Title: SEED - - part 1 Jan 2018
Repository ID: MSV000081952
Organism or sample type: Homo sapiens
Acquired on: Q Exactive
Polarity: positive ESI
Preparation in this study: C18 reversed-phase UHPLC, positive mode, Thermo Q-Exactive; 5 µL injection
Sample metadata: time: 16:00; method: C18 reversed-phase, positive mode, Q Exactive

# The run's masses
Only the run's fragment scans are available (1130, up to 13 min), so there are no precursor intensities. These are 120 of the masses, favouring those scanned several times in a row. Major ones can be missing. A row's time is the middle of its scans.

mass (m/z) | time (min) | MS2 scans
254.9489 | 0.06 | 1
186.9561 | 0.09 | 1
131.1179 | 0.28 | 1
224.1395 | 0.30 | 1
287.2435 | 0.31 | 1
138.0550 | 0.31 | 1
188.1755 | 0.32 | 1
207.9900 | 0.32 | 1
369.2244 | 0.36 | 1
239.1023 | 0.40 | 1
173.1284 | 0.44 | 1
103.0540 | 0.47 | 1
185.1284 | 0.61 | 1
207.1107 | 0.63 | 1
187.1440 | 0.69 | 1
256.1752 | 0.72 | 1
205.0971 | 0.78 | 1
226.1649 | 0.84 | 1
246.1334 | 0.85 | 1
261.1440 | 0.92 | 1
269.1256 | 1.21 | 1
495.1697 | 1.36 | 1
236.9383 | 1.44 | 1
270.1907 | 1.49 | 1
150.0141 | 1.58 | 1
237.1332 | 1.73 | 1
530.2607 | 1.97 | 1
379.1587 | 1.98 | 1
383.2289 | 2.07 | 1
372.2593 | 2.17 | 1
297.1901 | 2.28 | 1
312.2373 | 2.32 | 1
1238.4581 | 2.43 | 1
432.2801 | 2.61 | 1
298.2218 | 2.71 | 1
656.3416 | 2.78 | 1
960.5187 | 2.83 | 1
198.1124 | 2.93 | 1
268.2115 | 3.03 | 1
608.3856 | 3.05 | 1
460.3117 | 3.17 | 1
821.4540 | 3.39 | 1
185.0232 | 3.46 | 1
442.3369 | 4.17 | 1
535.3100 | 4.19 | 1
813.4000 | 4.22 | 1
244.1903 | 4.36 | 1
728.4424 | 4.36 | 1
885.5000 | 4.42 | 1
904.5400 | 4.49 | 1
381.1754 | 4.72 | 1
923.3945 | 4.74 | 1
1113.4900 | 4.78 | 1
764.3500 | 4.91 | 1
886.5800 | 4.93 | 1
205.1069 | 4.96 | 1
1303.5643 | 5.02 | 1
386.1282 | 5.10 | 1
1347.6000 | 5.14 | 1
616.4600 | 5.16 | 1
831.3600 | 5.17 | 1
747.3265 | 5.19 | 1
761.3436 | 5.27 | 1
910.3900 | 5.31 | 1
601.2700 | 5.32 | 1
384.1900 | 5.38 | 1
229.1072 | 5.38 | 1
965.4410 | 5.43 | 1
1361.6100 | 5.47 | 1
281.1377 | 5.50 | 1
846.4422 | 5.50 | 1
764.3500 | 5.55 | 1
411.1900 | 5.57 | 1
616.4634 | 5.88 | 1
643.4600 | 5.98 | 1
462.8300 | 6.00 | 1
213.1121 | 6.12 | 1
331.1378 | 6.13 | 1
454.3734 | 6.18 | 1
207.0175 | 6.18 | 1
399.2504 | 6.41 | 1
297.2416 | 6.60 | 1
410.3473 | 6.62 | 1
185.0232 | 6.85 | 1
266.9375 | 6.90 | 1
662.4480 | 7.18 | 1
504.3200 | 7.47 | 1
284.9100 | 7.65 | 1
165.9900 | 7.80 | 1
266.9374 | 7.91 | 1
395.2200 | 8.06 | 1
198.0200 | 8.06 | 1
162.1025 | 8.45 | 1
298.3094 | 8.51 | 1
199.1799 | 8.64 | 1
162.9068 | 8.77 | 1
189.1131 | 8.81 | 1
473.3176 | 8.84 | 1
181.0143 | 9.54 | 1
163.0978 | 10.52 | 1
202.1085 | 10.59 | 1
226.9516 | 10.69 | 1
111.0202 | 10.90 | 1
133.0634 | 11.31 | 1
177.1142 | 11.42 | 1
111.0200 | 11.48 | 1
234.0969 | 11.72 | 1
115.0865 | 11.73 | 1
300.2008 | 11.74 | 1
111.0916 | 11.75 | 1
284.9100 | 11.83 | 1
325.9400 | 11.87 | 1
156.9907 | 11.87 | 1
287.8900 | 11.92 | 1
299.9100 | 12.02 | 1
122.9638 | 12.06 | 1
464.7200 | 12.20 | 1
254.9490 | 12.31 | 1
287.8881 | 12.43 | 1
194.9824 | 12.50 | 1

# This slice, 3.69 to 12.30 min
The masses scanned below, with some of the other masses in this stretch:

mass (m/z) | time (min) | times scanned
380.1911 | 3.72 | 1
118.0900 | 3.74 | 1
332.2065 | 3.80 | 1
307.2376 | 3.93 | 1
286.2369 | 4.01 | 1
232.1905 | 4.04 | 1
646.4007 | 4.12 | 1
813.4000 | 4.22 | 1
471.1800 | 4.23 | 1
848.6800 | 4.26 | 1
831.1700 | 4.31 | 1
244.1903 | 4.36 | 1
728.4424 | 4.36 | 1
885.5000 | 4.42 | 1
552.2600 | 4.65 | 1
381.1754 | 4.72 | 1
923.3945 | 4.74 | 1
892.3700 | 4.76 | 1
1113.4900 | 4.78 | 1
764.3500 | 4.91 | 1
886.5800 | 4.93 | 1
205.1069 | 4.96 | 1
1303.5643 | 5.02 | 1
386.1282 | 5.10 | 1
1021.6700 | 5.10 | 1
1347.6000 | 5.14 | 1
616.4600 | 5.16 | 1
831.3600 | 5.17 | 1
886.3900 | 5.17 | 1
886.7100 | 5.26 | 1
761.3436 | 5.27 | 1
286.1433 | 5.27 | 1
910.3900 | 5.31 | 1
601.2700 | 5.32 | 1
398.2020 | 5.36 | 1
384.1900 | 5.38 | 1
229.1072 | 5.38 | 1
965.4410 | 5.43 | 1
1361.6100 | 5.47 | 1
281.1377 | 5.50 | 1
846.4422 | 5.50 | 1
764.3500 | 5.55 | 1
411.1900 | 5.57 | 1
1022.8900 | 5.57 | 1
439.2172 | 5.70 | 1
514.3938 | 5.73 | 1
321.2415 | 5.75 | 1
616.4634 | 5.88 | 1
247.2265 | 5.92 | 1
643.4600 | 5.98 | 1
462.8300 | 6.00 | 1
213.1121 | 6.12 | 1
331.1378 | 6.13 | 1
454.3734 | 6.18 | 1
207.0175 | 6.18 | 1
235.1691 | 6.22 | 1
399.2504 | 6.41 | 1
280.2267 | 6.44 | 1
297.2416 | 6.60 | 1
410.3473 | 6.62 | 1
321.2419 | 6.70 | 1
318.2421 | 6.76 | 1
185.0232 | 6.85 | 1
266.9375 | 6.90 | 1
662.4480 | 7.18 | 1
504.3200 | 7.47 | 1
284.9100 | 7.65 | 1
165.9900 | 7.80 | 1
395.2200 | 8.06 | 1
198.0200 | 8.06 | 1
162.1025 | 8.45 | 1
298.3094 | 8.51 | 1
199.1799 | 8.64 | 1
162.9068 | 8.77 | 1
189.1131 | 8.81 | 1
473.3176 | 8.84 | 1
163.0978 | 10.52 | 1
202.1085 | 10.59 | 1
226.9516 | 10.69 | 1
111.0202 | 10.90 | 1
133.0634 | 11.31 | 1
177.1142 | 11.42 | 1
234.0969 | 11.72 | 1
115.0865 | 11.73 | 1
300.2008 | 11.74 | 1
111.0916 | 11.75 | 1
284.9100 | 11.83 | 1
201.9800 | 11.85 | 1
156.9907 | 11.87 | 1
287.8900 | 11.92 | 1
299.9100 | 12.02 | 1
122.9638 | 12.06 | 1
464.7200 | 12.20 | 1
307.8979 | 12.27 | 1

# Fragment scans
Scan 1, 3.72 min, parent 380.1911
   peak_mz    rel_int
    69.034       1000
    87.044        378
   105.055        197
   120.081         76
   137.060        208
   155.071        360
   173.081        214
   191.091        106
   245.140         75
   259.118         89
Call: Likely CC(O)CC(=O)OC(C)CC(=O)OC(C)CC(=O)OC(C)CC(=O)O (C16H26O9, [M+NH4]+). Class: Carboxylic acids and derivatives.
Annotated peaks:
  259.118 = C12H19O6+
  191.091 = C8H15O5+
  173.081 = C8H13O4+
  155.071 = C8H11O3+
  137.060 = C8H9O2+
  105.055 = C4H9O3+
  87.044 = C4H7O2+
  69.034 = C4H5O+
Structure candidates for C16H26O9 [M+NH4]+, most likely first:
  CC(O)CC(=O)OC(C)CC(=O)OC(C)CC(=O)OC(C)CC(=O)O 76%
  other 24%

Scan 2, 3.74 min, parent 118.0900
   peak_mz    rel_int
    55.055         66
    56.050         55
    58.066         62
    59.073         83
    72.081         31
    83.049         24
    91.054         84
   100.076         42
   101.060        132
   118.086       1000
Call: Not annotated.

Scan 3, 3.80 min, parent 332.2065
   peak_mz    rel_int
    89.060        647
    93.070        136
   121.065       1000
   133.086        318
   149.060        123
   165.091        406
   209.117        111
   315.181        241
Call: Composition C16H30NO6+; not identified further.
Annotated peaks:
  315.181 = C16H27O6+
  165.091 = C10H13O2+
  149.060 = C9H9O2+
  133.086 = C6H13O3+
  121.065 = C8H9O+
  93.070 = C7H9+
  89.060 = C4H9O2+

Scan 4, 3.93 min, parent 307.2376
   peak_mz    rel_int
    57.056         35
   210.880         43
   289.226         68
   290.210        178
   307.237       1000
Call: Composition C18H31N2O2+; not identified further. A better scan would help confirm this.

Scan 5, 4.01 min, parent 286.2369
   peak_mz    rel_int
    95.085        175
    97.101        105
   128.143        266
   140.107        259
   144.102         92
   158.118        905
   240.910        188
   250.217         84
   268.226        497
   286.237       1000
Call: Composition C16H32NO3+; not identified further.
Annotated peaks:
  286.237 = C16H32NO3+ precursor
  250.217 = C16H28NO+
  158.118 = C8H16NO2+
  144.102 = C7H14NO2+
  140.107 = C8H14NO+
  128.143 = C8H18N+
  97.101 = C7H13+
  95.085 = C7H11+

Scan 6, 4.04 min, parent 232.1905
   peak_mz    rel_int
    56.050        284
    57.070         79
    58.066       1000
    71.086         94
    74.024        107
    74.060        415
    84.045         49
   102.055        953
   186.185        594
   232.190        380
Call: C12H26NO3+; most likely C12H25NO3 as [M+H]+. No structure assigned. Class: Carboxylic acids and derivatives.
Annotated peaks:
  232.190 = C12H26NO3+ precursor
  186.185 = C11H24NO+
  102.055 = C4H8NO2+
  84.045 = C4H6NO+
  74.060 = C3H8NO+
  74.024 = C2H4NO2+
  71.086 = C5H11+
  58.066 = C3H8N+
  57.070 = C4H9+
  56.050 = C3H6N+
Structure candidates for C12H25NO3 [M+H]+, most likely first:
  2-amino-4-octoxybutanoic acid, CCCCCCCCOCCC(N)C(=O)O 41%
  other 59%

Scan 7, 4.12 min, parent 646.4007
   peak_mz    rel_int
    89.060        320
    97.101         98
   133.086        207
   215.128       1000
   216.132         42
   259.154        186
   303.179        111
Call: C29H60NO14+; most likely C29H56O14 as [M+NH4]+. No structure assigned.
Annotated peaks:
  259.154 = C13H23O5+
  215.128 = C11H19O4+
  133.086 = C6H13O3+
  97.101 = C7H13+
  89.060 = C4H9O2+
Structure candidates for C29H56O14 [M+NH4]+, most likely first:
  O=C(O)CCCCCCCC(=O)OCCOCCOCCOCCOCCOCCOCCOCCOCCOCCO (in silico) 16%
  other 84%

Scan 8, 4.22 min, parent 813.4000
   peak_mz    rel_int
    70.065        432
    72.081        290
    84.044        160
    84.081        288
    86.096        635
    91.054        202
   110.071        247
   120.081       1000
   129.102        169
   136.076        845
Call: Small ions: 136.076 C8H10NO+, 129.102 C6H13N2O+, 120.081 C8H10N+, 110.071 C5H8N3+, 91.054 C7H7+, 86.096 C5H12N+, 84.081 C5H10N+, 84.044 C4H6NO+, 72.081 C4H10N+, 70.065 C4H8N+. Commonly read as 136.076 (tyrosine immonium), 120.081 (phenylalanine immonium), 110.071 (histidine immonium), though other structures fit.

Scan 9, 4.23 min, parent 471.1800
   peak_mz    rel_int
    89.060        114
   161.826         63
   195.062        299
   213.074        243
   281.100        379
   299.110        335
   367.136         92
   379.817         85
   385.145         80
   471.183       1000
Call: Formula candidates: C24H32NaO6S+, score 0.10. Small ions: 89.060 C4H9O2+. Commonly read as 89.060 (polyethylene glycol unit), though other structures fit.

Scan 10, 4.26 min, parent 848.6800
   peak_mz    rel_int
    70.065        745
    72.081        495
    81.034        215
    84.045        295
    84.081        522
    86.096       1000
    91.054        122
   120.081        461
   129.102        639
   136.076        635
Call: Small ions: 136.076 C8H10NO+, 129.102 C6H13N2O+, 120.081 C8H10N+, 91.054 C7H7+, 86.096 C5H12N+, 84.081 C5H10N+, 84.045 C4H6NO+, 81.034 C5H5O+, 72.081 C4H10N+, 70.065 C4H8N+. Commonly read as 136.076 (tyrosine immonium), 120.081 (phenylalanine immonium), 86.096 (leucine or isoleucine immonium), though other structures fit.

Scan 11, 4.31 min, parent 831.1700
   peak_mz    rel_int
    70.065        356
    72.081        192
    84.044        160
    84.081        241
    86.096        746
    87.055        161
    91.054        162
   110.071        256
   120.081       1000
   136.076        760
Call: Small ions: 136.076 C8H10NO+, 120.081 C8H10N+, 110.071 C5H8N3+, 91.054 C7H7+, 87.055 C3H7N2O+, 86.096 C5H12N+, 84.081 C5H10N+, 84.044 C4H6NO+, 72.081 C4H10N+, 70.065 C4H8N+. Commonly read as 136.076 (tyrosine immonium), 120.081 (phenylalanine immonium), 110.071 (histidine immonium), though other structures fit.

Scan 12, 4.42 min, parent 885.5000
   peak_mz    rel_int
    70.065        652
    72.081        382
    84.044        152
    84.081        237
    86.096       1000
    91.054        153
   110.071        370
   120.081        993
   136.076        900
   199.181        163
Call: Small ions: 136.076 C8H10NO+, 120.081 C8H10N+, 110.071 C5H8N3+, 91.054 C7H7+, 86.096 C5H12N+, 84.081 C5H10N+, 84.044 C4H6NO+, 72.081 C4H10N+, 70.065 C4H8N+. Commonly read as 136.076 (tyrosine immonium), 120.081 (phenylalanine immonium), 110.071 (histidine immonium), though other structures fit.

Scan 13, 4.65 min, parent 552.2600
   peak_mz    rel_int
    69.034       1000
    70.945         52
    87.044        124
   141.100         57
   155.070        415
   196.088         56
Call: Small ions: 155.070 C8H11O3+, 87.044 C4H7O2+, 69.034 C4H5O+.

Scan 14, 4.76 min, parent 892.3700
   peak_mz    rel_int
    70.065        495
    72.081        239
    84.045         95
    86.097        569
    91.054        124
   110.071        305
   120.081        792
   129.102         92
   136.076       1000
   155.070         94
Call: Small ions: 155.070 C8H11O3+, 136.076 C8H10NO+, 129.102 C6H13N2O+, 120.081 C8H10N+, 110.071 C5H8N3+, 91.054 C7H7+, 86.097 C5H12N+, 84.045 C4H6NO+, 72.081 C4H10N+, 70.065 C4H8N+. Commonly read as 136.076 (tyrosine immonium), 120.081 (phenylalanine immonium), 110.071 (histidine immonium), though other structures fit.

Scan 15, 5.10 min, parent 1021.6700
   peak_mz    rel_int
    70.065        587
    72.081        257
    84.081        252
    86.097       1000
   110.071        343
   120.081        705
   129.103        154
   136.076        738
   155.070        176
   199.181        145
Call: Small ions: 155.070 C8H11O3+, 136.076 C8H10NO+, 129.103 C6H13N2O+, 120.081 C8H10N+, 110.071 C5H8N3+, 86.097 C5H12N+, 84.081 C5H10N+, 72.081 C4H10N+, 70.065 C4H8N+. Commonly read as 136.076 (tyrosine immonium), 120.081 (phenylalanine immonium), 110.071 (histidine immonium), though other structures fit.

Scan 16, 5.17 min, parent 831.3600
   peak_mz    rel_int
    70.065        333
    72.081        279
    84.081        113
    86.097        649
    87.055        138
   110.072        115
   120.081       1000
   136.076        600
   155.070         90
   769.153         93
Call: Small ions: 155.070 C8H11O3+, 136.076 C8H10NO+, 120.081 C8H10N+, 110.072 C5H8N3+, 87.055 C3H7N2O+, 86.097 C5H12N+, 84.081 C5H10N+, 72.081 C4H10N+, 70.065 C4H8N+. Commonly read as 136.076 (tyrosine immonium), 120.081 (phenylalanine immonium), 86.097 (leucine or isoleucine immonium), though other structures fit.

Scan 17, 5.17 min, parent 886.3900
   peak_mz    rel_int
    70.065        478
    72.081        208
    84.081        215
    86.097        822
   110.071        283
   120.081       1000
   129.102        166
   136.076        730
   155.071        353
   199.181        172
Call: Small ions: 155.071 C8H11O3+, 136.076 C8H10NO+, 129.102 C6H13N2O+, 120.081 C8H10N+, 110.071 C5H8N3+, 86.097 C5H12N+, 84.081 C5H10N+, 72.081 C4H10N+, 70.065 C4H8N+. Commonly read as 136.076 (tyrosine immonium), 120.081 (phenylalanine immonium), 110.071 (histidine immonium), though other structures fit.

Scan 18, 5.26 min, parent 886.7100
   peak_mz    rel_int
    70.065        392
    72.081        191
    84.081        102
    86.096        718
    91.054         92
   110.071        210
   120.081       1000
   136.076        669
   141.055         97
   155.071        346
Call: Small ions: 155.071 C8H11O3+, 141.055 C7H9O3+, 136.076 C8H10NO+, 120.081 C8H10N+, 110.071 C5H8N3+, 91.054 C7H7+, 86.096 C5H12N+, 84.081 C5H10N+, 72.081 C4H10N+, 70.065 C4H8N+. Commonly read as 136.076 (tyrosine immonium), 120.081 (phenylalanine immonium), 110.071 (histidine immonium), though other structures fit.

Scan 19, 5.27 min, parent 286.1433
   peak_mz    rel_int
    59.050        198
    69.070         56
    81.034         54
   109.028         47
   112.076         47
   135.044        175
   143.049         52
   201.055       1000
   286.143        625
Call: Composition C17H20NO3+; not identified further.
Annotated peaks:
  286.143 = C17H20NO3+ precursor
  201.055 = C12H9O3+
  143.049 = C10H7O+
  135.044 = C8H7O2+
  112.076 = C6H10NO+
  109.028 = C6H5O2+
  81.034 = C5H5O+
  69.070 = C5H9+
  59.050 = C3H7O+

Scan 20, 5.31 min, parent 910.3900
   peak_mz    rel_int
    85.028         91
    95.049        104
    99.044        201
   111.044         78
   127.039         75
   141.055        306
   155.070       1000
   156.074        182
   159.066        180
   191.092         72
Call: Small ions: 159.066 C7H11O4+, 155.070 C8H11O3+, 141.055 C7H9O3+, 127.039 C6H7O3+, 111.044 C6H7O2+, 99.044 C5H7O2+, 95.049 C6H7O+, 85.028 C4H5O2+.

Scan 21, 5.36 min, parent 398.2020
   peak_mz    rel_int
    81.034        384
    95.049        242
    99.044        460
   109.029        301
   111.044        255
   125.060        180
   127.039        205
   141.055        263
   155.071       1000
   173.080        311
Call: C16H32NO10+; most likely C16H28O10 as [M+NH4]+. No structure assigned.
Annotated peaks:
  173.080 = C8H13O4+
  155.071 = C8H11O3+
  141.055 = C7H9O3+
  127.039 = C6H7O3+
  125.060 = C7H9O2+
  111.044 = C6H7O2+
  109.029 = C6H5O2+
  99.044 = C5H7O2+
  95.049 = C6H7O+
  81.034 = C5H5O+

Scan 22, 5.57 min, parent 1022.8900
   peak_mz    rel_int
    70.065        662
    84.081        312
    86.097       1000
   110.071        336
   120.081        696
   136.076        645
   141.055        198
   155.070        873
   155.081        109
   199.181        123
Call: Small ions: 155.081 C7H11N2O2+, 155.070 C8H11O3+, 136.076 C8H10NO+, 120.081 C8H10N+, 110.071 C5H8N3+, 86.097 C5H12N+, 84.081 C5H10N+, 70.065 C4H8N+. Commonly read as 136.076 (tyrosine immonium), 120.081 (phenylalanine immonium), 110.071 (histidine immonium), though other structures fit.

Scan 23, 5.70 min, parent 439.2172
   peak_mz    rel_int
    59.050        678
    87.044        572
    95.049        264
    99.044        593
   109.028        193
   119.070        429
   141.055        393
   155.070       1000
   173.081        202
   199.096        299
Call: Ion formula probably C19H35O11+.
Annotated peaks:
  199.096 = C10H15O4+
  173.081 = C8H13O4+
  155.070 = C8H11O3+
  141.055 = C7H9O3+
  119.070 = C5H11O3+
  109.028 = C6H5O2+
  99.044 = C5H7O2+
  95.049 = C6H7O+
  87.044 = C4H7O2+
  59.050 = C3H7O+

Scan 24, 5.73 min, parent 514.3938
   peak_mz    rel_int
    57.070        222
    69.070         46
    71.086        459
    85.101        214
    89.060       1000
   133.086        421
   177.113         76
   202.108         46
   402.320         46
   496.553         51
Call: C25H56NO9+; most likely C25H52O9 as [M+NH4]+. No structure assigned. Class: Organooxygen compounds.
Annotated peaks:
  202.108 = C9H16NO4+
  177.113 = C8H17O4+
  133.086 = C6H13O3+
  89.060 = C4H9O2+
  85.101 = C6H13+
  71.086 = C5H11+
  69.070 = C5H9+
  57.070 = C4H9+
Structure candidates for C25H52O9 [M+NH4]+, most likely first:
  CCCCCCCCCOCCOCCOCCOCCOCCOCCOCCOCCO 46%
  CC(C)CCCCCCOCCOCCOCCOCCOCCOCCOCCOCCO (in silico) 3%
  other 51%

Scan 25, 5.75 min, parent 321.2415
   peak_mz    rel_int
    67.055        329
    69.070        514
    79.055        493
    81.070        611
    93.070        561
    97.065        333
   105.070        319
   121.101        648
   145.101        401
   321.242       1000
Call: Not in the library, but it fragments like Dihydrotestosterone (CC12CCC3C(CCC4CC(=O)CCC43C)C1CCC2O) offset by +30.0106 = +CH2O. Ion C20H33O3+, neutral C20H32O3. The link is tentative.
Annotated peaks:
  321.242 = C20H33O3+ precursor
  145.101 = C11H13+
  121.101 = C9H13+
  105.070 = C8H9+
  97.065 = C6H9O+
  93.070 = C7H9+
  81.070 = C6H9+
  79.055 = C6H7+
  69.070 = C5H9+
  67.055 = C5H7+

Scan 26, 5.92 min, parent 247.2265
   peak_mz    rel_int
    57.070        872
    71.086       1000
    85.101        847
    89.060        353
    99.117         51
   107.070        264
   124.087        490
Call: Composition C14H31O3+; not identified further. Class: Organooxygen compounds.
Annotated peaks:
  107.070 = C4H11O3+
  99.117 = C7H15+
  85.101 = C6H13+
  71.086 = C5H11+
  57.070 = C4H9+

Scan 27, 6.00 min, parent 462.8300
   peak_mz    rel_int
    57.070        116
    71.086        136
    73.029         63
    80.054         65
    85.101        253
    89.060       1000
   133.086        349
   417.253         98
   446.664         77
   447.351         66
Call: Small ions: 133.086 C6H13O3+, 89.060 C4H9O2+, 85.101 C6H13+, 71.086 C5H11+, 57.070 C4H9+. Commonly read as 133.086 (polyethylene glycol unit), 89.060 (polyethylene glycol unit), though other structures fit.

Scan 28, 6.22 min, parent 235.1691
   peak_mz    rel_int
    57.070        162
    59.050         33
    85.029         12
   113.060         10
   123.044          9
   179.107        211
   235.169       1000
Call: Composition C15H23O2+; not identified further.
Annotated peaks:
  235.169 = C15H23O2+ precursor
  179.107 = C11H15O2+
  123.044 = C7H7O2+
  113.060 = C6H9O2+
  85.029 = C4H5O2+
  59.050 = C3H7O+
  57.070 = C4H9+

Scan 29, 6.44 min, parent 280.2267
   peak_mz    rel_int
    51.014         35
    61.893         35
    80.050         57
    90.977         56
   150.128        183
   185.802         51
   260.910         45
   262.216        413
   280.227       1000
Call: Composition C17H30NO2+; not identified further.
Annotated peaks:
  280.227 = C17H30NO2+ precursor
  262.216 = C17H28NO+
  150.128 = C10H16N+
  80.050 = C5H6N+

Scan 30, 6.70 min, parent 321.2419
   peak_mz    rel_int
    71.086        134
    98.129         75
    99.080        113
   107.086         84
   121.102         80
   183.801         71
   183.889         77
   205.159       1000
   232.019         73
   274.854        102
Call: Ion formula probably C20H33O3+. A better scan would help confirm this.
Annotated peaks:
  205.159 = C14H21O+
  121.102 = C9H13+
  107.086 = C8H11+
  99.080 = C6H11O+
  71.086 = C5H11+

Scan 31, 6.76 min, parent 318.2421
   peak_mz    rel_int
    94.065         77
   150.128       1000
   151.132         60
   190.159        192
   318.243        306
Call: C20H32NO2+; most likely C20H31NO2 as [M+H]+. No structure assigned.
Annotated peaks:
  318.243 = C20H32NO2+ precursor
  190.159 = C13H20N+
  150.128 = C10H16N+
  94.065 = C6H8N+

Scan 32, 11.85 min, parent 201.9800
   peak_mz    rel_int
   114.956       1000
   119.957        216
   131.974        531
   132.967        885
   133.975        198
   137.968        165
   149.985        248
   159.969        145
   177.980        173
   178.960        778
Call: Likely inorganic or metal-containing ion.

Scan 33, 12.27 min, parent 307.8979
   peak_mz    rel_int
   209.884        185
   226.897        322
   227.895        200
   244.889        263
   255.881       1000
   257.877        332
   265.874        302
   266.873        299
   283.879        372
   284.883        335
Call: Likely inorganic or metal-containing ion.

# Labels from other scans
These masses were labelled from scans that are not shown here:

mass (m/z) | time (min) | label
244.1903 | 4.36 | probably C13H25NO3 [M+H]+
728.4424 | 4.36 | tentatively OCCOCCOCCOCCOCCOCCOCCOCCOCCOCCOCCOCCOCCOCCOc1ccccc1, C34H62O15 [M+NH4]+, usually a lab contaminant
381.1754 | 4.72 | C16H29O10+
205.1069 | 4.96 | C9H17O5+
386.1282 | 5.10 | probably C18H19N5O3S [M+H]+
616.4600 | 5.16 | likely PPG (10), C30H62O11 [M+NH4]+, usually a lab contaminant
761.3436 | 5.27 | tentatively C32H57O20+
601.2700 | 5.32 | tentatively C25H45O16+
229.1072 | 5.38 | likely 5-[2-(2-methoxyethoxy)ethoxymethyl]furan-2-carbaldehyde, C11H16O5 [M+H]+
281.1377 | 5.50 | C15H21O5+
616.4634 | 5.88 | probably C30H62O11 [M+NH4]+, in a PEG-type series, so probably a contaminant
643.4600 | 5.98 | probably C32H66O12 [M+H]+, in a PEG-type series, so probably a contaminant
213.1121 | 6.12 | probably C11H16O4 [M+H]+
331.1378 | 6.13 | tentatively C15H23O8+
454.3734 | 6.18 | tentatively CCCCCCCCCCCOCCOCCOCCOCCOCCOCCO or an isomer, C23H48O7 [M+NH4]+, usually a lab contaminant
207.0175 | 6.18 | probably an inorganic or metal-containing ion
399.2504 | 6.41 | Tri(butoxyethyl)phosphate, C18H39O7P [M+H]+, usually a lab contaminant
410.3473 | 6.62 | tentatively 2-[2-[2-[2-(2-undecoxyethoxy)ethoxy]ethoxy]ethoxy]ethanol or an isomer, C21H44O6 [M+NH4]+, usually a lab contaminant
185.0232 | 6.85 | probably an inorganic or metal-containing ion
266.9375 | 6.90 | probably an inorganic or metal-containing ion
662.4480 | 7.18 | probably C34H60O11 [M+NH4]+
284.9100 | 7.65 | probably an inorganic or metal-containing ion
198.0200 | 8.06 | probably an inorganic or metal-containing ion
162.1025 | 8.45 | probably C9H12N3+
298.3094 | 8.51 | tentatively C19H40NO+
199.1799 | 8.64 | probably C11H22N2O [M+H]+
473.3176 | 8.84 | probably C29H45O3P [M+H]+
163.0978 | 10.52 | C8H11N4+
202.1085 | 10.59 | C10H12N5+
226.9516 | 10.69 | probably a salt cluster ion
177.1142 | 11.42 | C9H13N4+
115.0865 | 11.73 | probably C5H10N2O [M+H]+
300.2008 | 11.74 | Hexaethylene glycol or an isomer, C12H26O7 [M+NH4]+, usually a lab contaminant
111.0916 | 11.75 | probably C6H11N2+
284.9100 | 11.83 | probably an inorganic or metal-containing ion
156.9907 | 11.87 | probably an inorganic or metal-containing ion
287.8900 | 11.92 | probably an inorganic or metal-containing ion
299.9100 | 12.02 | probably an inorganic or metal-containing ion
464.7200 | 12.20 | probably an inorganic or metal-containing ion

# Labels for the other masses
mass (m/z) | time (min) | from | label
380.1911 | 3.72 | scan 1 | likely CC(O)CC(=O)OC(C)CC(=O)OC(C)CC(=O)OC(C)CC(=O)O, C16H26O9 [M+NH4]+
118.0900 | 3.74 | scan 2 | unknown
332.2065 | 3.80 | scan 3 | C16H30NO6+, in a PEG-type series, so probably a contaminant
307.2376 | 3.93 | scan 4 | probably C18H31N2O2+
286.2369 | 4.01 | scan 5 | C16H32NO3+
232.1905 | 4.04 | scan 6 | probably C12H25NO3 [M+H]+
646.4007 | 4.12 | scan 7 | probably C29H56O14 [M+NH4]+
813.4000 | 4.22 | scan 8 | unknown
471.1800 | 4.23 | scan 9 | unknown
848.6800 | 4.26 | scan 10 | unknown
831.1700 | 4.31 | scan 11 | unknown
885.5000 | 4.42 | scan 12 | unknown
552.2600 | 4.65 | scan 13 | unknown
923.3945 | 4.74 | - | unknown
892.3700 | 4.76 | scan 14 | unknown
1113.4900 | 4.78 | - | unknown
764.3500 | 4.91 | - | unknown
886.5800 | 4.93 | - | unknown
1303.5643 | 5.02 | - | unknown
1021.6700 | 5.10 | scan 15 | unknown
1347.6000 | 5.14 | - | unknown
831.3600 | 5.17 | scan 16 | unknown
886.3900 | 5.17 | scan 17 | unknown
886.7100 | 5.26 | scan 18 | unknown
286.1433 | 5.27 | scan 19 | C17H20NO3+
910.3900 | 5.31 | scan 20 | unknown
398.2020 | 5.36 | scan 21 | probably C16H28O10 [M+NH4]+
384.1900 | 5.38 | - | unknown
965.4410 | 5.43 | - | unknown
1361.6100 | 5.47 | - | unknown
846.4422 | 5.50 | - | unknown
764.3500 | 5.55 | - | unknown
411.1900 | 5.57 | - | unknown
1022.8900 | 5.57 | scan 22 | unknown
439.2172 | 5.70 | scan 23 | tentatively C19H35O11+
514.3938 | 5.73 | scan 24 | probably C25H52O9 [M+NH4]+
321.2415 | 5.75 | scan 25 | C20H33O3+
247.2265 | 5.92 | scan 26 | C14H31O3+
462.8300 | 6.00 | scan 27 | unknown
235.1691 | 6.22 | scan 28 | C15H23O2+
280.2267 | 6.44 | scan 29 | C17H30NO2+
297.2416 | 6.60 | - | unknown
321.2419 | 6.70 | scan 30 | tentatively C20H33O3+
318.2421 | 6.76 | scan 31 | probably C20H31NO2 [M+H]+
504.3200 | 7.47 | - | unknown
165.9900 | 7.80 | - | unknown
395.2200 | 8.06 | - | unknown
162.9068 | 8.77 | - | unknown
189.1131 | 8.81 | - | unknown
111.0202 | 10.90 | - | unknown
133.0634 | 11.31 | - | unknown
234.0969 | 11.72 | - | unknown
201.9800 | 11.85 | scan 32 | probably an inorganic or metal-containing ion
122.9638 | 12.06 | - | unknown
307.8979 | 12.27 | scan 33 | probably an inorganic or metal-containing ion